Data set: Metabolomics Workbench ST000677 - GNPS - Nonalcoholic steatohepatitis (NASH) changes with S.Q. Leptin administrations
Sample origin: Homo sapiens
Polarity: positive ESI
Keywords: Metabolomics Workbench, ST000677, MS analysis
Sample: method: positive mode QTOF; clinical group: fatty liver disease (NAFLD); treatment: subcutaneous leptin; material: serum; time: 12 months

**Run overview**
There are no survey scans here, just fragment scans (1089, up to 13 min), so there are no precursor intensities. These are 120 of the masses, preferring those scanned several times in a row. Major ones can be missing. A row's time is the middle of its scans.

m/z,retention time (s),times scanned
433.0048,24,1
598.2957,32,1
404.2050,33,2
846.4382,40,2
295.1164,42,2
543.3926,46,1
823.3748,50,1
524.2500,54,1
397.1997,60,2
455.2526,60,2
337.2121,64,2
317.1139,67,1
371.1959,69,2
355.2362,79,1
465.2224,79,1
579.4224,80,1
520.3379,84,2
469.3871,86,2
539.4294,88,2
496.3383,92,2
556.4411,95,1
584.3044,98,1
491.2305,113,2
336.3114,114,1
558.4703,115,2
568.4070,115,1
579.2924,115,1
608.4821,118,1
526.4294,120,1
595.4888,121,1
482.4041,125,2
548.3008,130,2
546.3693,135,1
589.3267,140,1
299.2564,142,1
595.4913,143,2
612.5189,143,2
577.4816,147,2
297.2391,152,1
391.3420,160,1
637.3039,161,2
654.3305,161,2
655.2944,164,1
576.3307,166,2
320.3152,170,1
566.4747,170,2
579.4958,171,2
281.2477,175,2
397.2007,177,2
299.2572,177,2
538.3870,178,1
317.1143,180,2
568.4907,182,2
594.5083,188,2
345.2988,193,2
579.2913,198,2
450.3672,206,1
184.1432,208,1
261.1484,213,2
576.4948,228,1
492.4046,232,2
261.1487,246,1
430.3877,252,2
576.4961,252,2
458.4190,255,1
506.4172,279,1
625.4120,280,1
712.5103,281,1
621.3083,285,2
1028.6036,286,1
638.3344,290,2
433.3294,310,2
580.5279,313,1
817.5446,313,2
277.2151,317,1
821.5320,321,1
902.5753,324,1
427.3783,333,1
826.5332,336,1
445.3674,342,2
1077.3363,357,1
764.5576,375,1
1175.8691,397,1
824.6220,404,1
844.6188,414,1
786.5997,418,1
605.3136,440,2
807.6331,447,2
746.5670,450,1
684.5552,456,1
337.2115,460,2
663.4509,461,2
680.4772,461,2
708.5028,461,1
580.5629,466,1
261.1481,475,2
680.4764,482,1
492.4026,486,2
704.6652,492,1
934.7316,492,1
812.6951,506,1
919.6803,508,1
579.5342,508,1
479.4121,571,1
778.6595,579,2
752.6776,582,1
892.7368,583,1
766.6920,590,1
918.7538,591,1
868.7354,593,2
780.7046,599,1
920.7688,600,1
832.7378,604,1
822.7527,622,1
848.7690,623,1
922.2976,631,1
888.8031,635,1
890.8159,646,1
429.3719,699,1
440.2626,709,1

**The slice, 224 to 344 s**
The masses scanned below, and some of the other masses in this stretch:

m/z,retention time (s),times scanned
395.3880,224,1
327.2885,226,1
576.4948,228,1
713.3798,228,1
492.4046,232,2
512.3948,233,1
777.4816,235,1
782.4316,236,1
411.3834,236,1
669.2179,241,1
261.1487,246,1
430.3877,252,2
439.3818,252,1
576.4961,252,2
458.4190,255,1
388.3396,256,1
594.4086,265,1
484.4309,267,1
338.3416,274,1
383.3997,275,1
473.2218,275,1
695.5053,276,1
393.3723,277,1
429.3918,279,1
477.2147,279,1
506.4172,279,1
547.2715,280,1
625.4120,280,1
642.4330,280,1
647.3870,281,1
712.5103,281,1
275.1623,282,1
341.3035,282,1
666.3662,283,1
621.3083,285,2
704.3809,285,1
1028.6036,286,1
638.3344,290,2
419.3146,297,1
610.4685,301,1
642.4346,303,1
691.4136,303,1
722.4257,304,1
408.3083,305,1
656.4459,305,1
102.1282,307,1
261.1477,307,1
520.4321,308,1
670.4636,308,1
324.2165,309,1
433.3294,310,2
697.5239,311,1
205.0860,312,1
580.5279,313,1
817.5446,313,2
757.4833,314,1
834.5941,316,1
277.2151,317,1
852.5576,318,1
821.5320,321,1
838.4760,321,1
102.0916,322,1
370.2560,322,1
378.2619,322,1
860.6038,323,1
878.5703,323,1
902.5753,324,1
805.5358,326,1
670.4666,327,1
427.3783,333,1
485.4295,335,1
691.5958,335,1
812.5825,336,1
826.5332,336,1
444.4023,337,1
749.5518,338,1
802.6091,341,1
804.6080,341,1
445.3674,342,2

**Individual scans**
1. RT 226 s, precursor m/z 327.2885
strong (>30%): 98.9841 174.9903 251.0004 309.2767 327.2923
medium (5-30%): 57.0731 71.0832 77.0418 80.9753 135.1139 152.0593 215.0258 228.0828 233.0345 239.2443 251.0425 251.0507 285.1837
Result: Neutral losses: H2O to 309.2767.

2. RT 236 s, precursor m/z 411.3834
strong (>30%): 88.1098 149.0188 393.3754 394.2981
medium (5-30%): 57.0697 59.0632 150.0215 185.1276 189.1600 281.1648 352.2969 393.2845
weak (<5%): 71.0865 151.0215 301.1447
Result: Ion formula probably C26H51O3+.

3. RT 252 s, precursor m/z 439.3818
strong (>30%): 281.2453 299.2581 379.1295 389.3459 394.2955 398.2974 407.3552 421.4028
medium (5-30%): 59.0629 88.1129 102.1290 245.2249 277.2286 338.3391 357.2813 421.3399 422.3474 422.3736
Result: Neutral losses: CH4O to 407.3552. Small ions: 88.1129 C5H14N+.

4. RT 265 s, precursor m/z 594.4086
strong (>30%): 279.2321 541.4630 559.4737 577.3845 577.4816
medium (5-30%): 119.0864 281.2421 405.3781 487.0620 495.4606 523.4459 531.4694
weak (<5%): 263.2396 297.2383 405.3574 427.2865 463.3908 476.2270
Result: Neutral losses: NH3 to 577.3845. Small ions: 119.0864 C9H11+.

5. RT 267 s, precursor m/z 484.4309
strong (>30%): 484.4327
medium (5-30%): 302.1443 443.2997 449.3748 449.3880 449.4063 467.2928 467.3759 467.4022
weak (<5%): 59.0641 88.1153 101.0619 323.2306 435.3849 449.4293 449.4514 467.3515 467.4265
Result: No confident match or formula.

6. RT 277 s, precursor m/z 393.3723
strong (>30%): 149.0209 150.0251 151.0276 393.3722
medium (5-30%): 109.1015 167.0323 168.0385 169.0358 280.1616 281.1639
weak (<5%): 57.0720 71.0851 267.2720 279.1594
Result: The ion is C26H49O2+. Another ion of the same compound would help confirm this. Much of the strong signal is not assigned to this ion.

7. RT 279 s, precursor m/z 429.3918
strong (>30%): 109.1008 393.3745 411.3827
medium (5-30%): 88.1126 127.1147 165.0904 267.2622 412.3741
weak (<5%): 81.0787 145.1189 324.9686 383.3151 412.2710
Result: Neutral losses: H2O to 411.3827. Tentative formulas, best first: C26H53O4+ 0.94. Top candidate: [M+H]+ of C26H52O4. Under C26H53O4+: fragment formulas: 411.3827 C26H51O3+, 393.3745 C26H49O2+, 109.1008 C8H13+.

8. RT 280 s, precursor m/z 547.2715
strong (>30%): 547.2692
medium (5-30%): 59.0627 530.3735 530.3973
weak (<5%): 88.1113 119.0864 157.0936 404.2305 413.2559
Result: Small ions: 119.0864 C9H11+, 88.1113 C5H14N+.

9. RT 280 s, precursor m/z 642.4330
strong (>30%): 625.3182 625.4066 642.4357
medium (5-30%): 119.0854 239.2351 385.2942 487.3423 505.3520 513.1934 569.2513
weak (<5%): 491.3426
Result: Neutral losses: NH3 to 625.4066. Small ions: 119.0854 C9H11+.

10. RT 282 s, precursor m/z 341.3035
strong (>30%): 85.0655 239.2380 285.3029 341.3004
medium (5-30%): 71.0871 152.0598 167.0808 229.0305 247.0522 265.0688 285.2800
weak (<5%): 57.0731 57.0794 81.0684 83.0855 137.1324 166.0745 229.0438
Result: Small ions: 137.1324 C10H17+, 85.0655 C5H9O+, 83.0855 C6H11+.

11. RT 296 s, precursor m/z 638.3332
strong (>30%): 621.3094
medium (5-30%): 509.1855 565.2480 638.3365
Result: Ion formula probably C33H54NO7P2+. Estimated probability 0.59.
Candidates for C33H50O7P2 [M+NH4]+, with the chance of each:
  CC(C)(C)c1ccc(OP2OCC3(CO2)COP(=O)(Oc2ccc(C(C)(C)C)cc2C(C)(C)C)OC3)c(C(C)(C)C)c1 (0.39)
  other (0.61)
Annotated peaks:
  509.1855 C25H35O7P2+ (C8H19N lost)
  565.2480 C29H43O7P2+ (C4H11N lost)
  621.3094 C33H51O7P2+ (NH3 lost)
  638.3365 precursor

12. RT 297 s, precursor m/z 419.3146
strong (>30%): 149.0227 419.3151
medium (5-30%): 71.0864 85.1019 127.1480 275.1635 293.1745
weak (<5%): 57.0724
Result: [M+H]+ of C26H42O4; probably Diisononyl phthalate, CC(C)CCCCCCOC(=O)c1ccccc1C(=O)OCCCCCCC(C)C or a near isomer. Estimated probability 0.76. Class: Benzene and substituted derivatives.
Annotated peaks:
  71.0864 C5H11+
  85.1019 C6H13+
  127.1480 C9H19+
  149.0227 C8H5O3+
  275.1635 C17H23O3+ (C9H20O lost)
  293.1745 C17H25O4+ (C9H18 lost)
  419.3151 precursor

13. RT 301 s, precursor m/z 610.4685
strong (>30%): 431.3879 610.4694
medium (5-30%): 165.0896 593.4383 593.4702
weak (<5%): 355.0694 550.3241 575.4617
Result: Tentatively Cc1c(C)c2c(c(C)c1OC1OC(CO)C(O)C(O)C1O)CCC(C)(CCCC(C)CCCC(C)CCCC(C)C)O2 or a related isomer (C35H60O7, [M+NH4]+). Estimated probability 0.67. Class: Prenol lipids.
Annotated peaks:
  165.0896 C10H13O2+
  431.3879 C29H51O2+ (C6H13NO5 lost)
  593.4383 C35H61O7+ (NH3 lost)
  610.4694 precursor

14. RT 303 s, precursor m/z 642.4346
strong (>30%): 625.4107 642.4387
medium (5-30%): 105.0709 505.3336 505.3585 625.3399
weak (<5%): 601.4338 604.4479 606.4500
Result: Neutral losses: NH3 to 625.4107. Small ions: 105.0709 C8H9+.

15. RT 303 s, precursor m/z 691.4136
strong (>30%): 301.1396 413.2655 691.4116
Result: Ion formula probably C40H60NaO8+. Estimated probability 0.64.
Annotated peaks:
  301.1396 C16H22NaO4+
  691.4116 precursor

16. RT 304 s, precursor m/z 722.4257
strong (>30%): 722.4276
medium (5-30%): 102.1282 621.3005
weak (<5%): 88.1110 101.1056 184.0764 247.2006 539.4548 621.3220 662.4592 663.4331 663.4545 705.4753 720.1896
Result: Small ions: 102.1282 C6H16N+, 88.1110 C5H14N+.

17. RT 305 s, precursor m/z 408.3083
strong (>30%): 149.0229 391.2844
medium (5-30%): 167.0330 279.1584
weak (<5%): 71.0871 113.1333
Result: Likely formula C24H38O4 ([M+NH4]+, ion C24H42NO4+). Estimated probability 0.87. Class: Benzene and substituted derivatives.
Annotated peaks:
  149.0229 C8H5O3+
  167.0330 C8H7O4+
  279.1584 C16H23O4+ (C8H19N lost)
  391.2844 C24H39O4+ (NH3 lost)

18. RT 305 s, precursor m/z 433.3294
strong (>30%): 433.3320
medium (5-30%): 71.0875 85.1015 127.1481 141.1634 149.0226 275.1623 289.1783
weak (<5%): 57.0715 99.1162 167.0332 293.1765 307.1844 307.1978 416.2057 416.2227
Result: Likely formula C27H44O4 ([M+H]+, ion C27H45O4+). Estimated probability 1.00. Class: Benzene and substituted derivatives.
Annotated peaks:
  85.1015 C6H13+
  99.1162 C7H15+
  127.1481 C9H19+
  141.1634 C10H21+
  149.0226 C8H5O3+
  167.0332 C8H7O4+
  275.1623 C17H23O3+ (C10H22O lost)
  289.1783 C18H25O3+ (C9H20O lost)
  293.1765 C17H25O4+ (C10H20 lost)
  433.3320 precursor

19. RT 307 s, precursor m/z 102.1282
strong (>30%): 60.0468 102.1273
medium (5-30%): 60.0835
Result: Ion formula probably C6H16N+. Much of the strong signal is not assigned to this ion.

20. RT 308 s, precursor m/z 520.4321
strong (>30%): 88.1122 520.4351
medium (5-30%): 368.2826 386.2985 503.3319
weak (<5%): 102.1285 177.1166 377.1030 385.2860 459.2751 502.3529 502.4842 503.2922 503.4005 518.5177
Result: Ion formula probably C32H58NO4+. A better scan would help confirm this. Estimated probability 0.73.
Annotated peaks:
  88.1122 C5H14N+
  102.1285 C6H16N+
  520.4351 precursor

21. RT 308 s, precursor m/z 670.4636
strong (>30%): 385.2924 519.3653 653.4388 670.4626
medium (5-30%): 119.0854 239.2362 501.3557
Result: Ion formula probably C40H64NO7+. Estimated probability 0.62.
Annotated peaks:
  119.0854 C9H11+
  239.2362 C16H31O+
  385.2924 C22H41O5+
  501.3557 C31H49O5+ (C9H15NO2 lost)
  519.3653 C31H51O6+ (C9H13NO lost)
  653.4388 C40H61O7+ (NH3 lost)
  670.4626 precursor

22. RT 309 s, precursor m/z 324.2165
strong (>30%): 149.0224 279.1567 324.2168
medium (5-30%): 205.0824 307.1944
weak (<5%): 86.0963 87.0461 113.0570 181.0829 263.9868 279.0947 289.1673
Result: The ion is C18H30NO4+. A better scan would help confirm this. Estimated probability 0.92.
Annotated peaks:
  149.0224 C8H5O3+
  279.1567 C16H23O4+ (C2H7N lost)
  324.2168 precursor

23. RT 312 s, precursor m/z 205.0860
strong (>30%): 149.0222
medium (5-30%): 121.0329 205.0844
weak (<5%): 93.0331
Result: [M+H-H2O]+ of C12H14O4; probably Monobutyl phthalate, CCCCOC(=O)c1ccccc1C(=O)O or a near isomer. Estimated probability 0.81. Class: Benzene and substituted derivatives.
Candidates for C12H14O4 [M+H-H2O]+, with the chance of each:
  Monobutyl phthalate, CCCCOC(=O)c1ccccc1C(=O)O (0.38)
  other (0.62)
Annotated peaks:
  93.0331 C6H5O+ (C6H8O2 lost)
  149.0222 C8H5O3+ (C4H8 lost)
  205.0844 precursor

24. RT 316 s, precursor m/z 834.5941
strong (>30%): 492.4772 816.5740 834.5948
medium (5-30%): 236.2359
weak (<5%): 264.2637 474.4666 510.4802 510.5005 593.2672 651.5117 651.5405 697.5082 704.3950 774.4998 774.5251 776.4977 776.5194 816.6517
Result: The ion is C44H84NO13+. Estimated probability 0.99. Class: Sphingolipids.
Annotated peaks:
  236.2359 C16H30N+
  474.4666 C32H60NO+
  492.4772 C32H62NO2+
  651.5405 C36H75O9+ (C8H9NO4 lost)
  697.5082 C36H73O12+ (C8H11NO lost)
  776.5194 C40H74NO13+ (C4H10 lost)
  834.5948 precursor

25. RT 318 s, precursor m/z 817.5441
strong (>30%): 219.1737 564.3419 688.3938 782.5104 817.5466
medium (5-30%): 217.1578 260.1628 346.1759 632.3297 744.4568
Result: Likely formula C48H69N3O7 ([M+NH4]+, ion C48H73N4O7+). Estimated probability 0.74. Class: Benzene and substituted derivatives.
Candidates for C48H69N3O7 [M+NH4]+, with the chance of each:
  CC(C)(C)c1cc(Cn2c(=O)n(Cc3cc(C(C)(C)C)c(O)c(C(C)(C)C)c3)c(=O)n(C(O)c3cc(C(C)(C)C)c(O)c(C(C)(C)C)c3)c2=O)cc(C(C)(C)C)c1O (in silico) (0.12)
  CC(C)(C)c1cc(Cn2c(=O)n(Cc3cc(C(C)(C)C)c(O)c(C(C)(C)C)c3)c(=O)n(Cc3cc(C(C)(C)C)c(O)c(C(C)(C)CO)c3)c2=O)cc(C(C)(C)C)c1O (in silico) (0.04)
  other (0.84)
Annotated peaks:
  217.1578 C15H21O+
  219.1737 C15H23O+
  346.1759 C18H24N3O4+
  564.3419 C33H46N3O5+
  632.3297 C36H46N3O7+ (C12H27N lost)
  688.3938 C40H54N3O7+ (C8H19N lost)
  744.4568 C44H62N3O7+ (C4H11N lost)
  782.5104 C48H68N3O6+ (H2O + NH3 lost)
  817.5466 precursor

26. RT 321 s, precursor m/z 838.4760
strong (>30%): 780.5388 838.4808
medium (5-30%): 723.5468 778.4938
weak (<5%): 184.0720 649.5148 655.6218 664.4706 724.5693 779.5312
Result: Ion formula probably C48H69KN3O7+. Another ion of the same compound would help confirm this.

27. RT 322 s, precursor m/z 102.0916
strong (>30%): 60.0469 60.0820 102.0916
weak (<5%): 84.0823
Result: Ion formula probably C5H12NO+.

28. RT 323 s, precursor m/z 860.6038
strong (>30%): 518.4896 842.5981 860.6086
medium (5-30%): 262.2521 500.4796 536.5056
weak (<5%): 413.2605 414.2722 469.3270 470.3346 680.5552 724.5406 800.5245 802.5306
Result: Tentatively the lipid Hex2Cer 34:2;O2 (C46H85NO13, [M+H]+). Estimated probability 0.81.
Annotated peaks:
  262.2521 C18H32N+
  414.2722 C18H40NO9+
  469.3270 C30H45O4+
  470.3346 C22H48NO9+
  500.4796 C34H62NO+
  518.4896 C34H64NO2+
  536.5056 C34H66NO3+
  842.5981 C46H84NO12+ (H2O lost)
  860.6086 precursor

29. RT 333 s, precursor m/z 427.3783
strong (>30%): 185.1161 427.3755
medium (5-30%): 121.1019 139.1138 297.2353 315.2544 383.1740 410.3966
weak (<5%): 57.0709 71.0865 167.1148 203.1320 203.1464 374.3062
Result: Ion formula probably C26H51O4+. Estimated probability 0.69. Class: Fatty Acyls. A better scan would help confirm this.
Candidates for C26H50O4 [M+H]+, with the chance of each:
  Dioctyl sebacate, CCCCCCCCOC(=O)CCCCCCCCC(=O)OCCCCCCCC (0.07)
  bis (2ethylhexyl) sebacate, CCCCC(CC)COC(=O)CCCCCCCCC(=O)OCC(CC)CCCC (0.03)
  other (0.90)
Annotated peaks:
  57.0709 C4H9+
  71.0865 C5H11+
  121.1019 C9H13+
  185.1161 C10H17O3+
  315.2544 C18H35O4+ (C8H16 lost)
  427.3755 precursor

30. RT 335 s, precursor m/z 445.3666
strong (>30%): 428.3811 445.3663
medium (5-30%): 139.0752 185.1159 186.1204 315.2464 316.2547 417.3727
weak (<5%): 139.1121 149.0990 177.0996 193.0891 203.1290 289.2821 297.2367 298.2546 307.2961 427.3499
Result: Ion formula probably C29H49O3+. The call may need more than this one scan.

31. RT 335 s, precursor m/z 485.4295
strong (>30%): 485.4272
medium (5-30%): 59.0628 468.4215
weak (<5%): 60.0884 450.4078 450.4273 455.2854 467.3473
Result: The ion is C28H57N2O4+. Another ion of the same compound would help confirm this.

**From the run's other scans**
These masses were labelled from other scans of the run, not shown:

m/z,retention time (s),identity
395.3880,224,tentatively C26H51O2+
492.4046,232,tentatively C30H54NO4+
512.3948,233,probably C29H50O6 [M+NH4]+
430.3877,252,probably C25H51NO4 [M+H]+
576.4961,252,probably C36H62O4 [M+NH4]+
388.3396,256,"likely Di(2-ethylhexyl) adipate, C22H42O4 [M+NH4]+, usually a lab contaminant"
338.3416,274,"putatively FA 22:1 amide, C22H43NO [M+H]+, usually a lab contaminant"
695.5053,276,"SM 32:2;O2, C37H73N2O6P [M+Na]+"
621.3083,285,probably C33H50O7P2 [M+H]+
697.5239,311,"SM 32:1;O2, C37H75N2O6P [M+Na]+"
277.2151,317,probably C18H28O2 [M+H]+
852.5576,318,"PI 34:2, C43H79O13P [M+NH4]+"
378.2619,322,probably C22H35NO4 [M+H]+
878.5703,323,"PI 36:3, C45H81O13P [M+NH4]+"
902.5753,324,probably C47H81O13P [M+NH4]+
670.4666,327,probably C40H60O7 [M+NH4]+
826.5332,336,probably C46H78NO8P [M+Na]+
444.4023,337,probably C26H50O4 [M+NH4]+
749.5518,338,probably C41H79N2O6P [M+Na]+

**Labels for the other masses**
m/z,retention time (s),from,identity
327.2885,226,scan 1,unlabelled
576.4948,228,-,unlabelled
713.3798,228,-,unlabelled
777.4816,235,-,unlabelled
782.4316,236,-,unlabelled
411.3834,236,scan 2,tentatively C26H51O3+
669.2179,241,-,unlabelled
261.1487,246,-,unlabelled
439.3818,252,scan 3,unlabelled
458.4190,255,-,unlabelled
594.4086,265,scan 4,unlabelled
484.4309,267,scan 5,unlabelled
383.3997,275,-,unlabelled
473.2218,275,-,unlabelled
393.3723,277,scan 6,probably C26H49O2+ (the spectrum may be mixed)
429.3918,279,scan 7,unlabelled
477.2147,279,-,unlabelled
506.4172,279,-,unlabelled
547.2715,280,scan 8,unlabelled
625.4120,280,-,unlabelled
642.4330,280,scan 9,unlabelled
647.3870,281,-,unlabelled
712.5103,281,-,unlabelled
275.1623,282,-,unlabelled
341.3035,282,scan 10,unlabelled
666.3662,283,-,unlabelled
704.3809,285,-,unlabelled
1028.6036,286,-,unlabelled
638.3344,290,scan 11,tentatively C33H54NO7P2+
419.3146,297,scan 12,"likely Diisononyl phthalate or an isomer, C26H42O4 [M+H]+, usually a lab contaminant"
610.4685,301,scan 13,"tentatively Cc1c(C)c2c(c(C)c1OC1OC(CO)C(O)C(O)C1O)CCC(C)(CCCC(C)CCCC(C)CCCC(C)C)O2 or an isomer, C35H60O7 [M+NH4]+"
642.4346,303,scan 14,unlabelled
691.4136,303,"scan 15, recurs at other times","tentatively C40H60NaO8+ (perhaps background, or a peak's tail)"
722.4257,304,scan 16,unlabelled
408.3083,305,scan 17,probably C24H38O4 [M+NH4]+
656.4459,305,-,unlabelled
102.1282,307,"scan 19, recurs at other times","tentatively C6H16N+ (the spectrum may be mixed) (perhaps background, or a peak's tail)"
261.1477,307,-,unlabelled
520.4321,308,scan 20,tentatively C32H58NO4+
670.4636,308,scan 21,tentatively C40H64NO7+
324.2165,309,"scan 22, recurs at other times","probably C18H30NO4+ (perhaps background, or a peak's tail)"
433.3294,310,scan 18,probably C27H44O4 [M+H]+
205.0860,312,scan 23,"likely Monobutyl phthalate or an isomer, C12H14O4 [M+H-H2O]+, usually a lab contaminant"
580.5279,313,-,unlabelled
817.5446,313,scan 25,probably C48H69N3O7 [M+NH4]+
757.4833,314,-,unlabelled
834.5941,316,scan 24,C44H84NO13+
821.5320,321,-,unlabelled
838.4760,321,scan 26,tentatively C48H69KN3O7+
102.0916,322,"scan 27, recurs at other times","tentatively C5H12NO+ (perhaps background, or a peak's tail)"
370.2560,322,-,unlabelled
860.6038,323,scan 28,"tentatively Hex2Cer 34:2;O2, C46H85NO13 [M+H]+"
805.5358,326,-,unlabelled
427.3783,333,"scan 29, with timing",probably [M+H]+ of the molecule that gives 444.4023 (C26H50O4)
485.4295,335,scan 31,probably C28H57N2O4+
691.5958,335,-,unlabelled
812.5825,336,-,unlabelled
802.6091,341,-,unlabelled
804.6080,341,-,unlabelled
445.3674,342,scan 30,tentatively C29H49O3+

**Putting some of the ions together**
- At 337 s, 2 masses probably come from one molecule, C26H50O4: 444.4023 [M+NH4]+ and 427.3783 [M+H]+.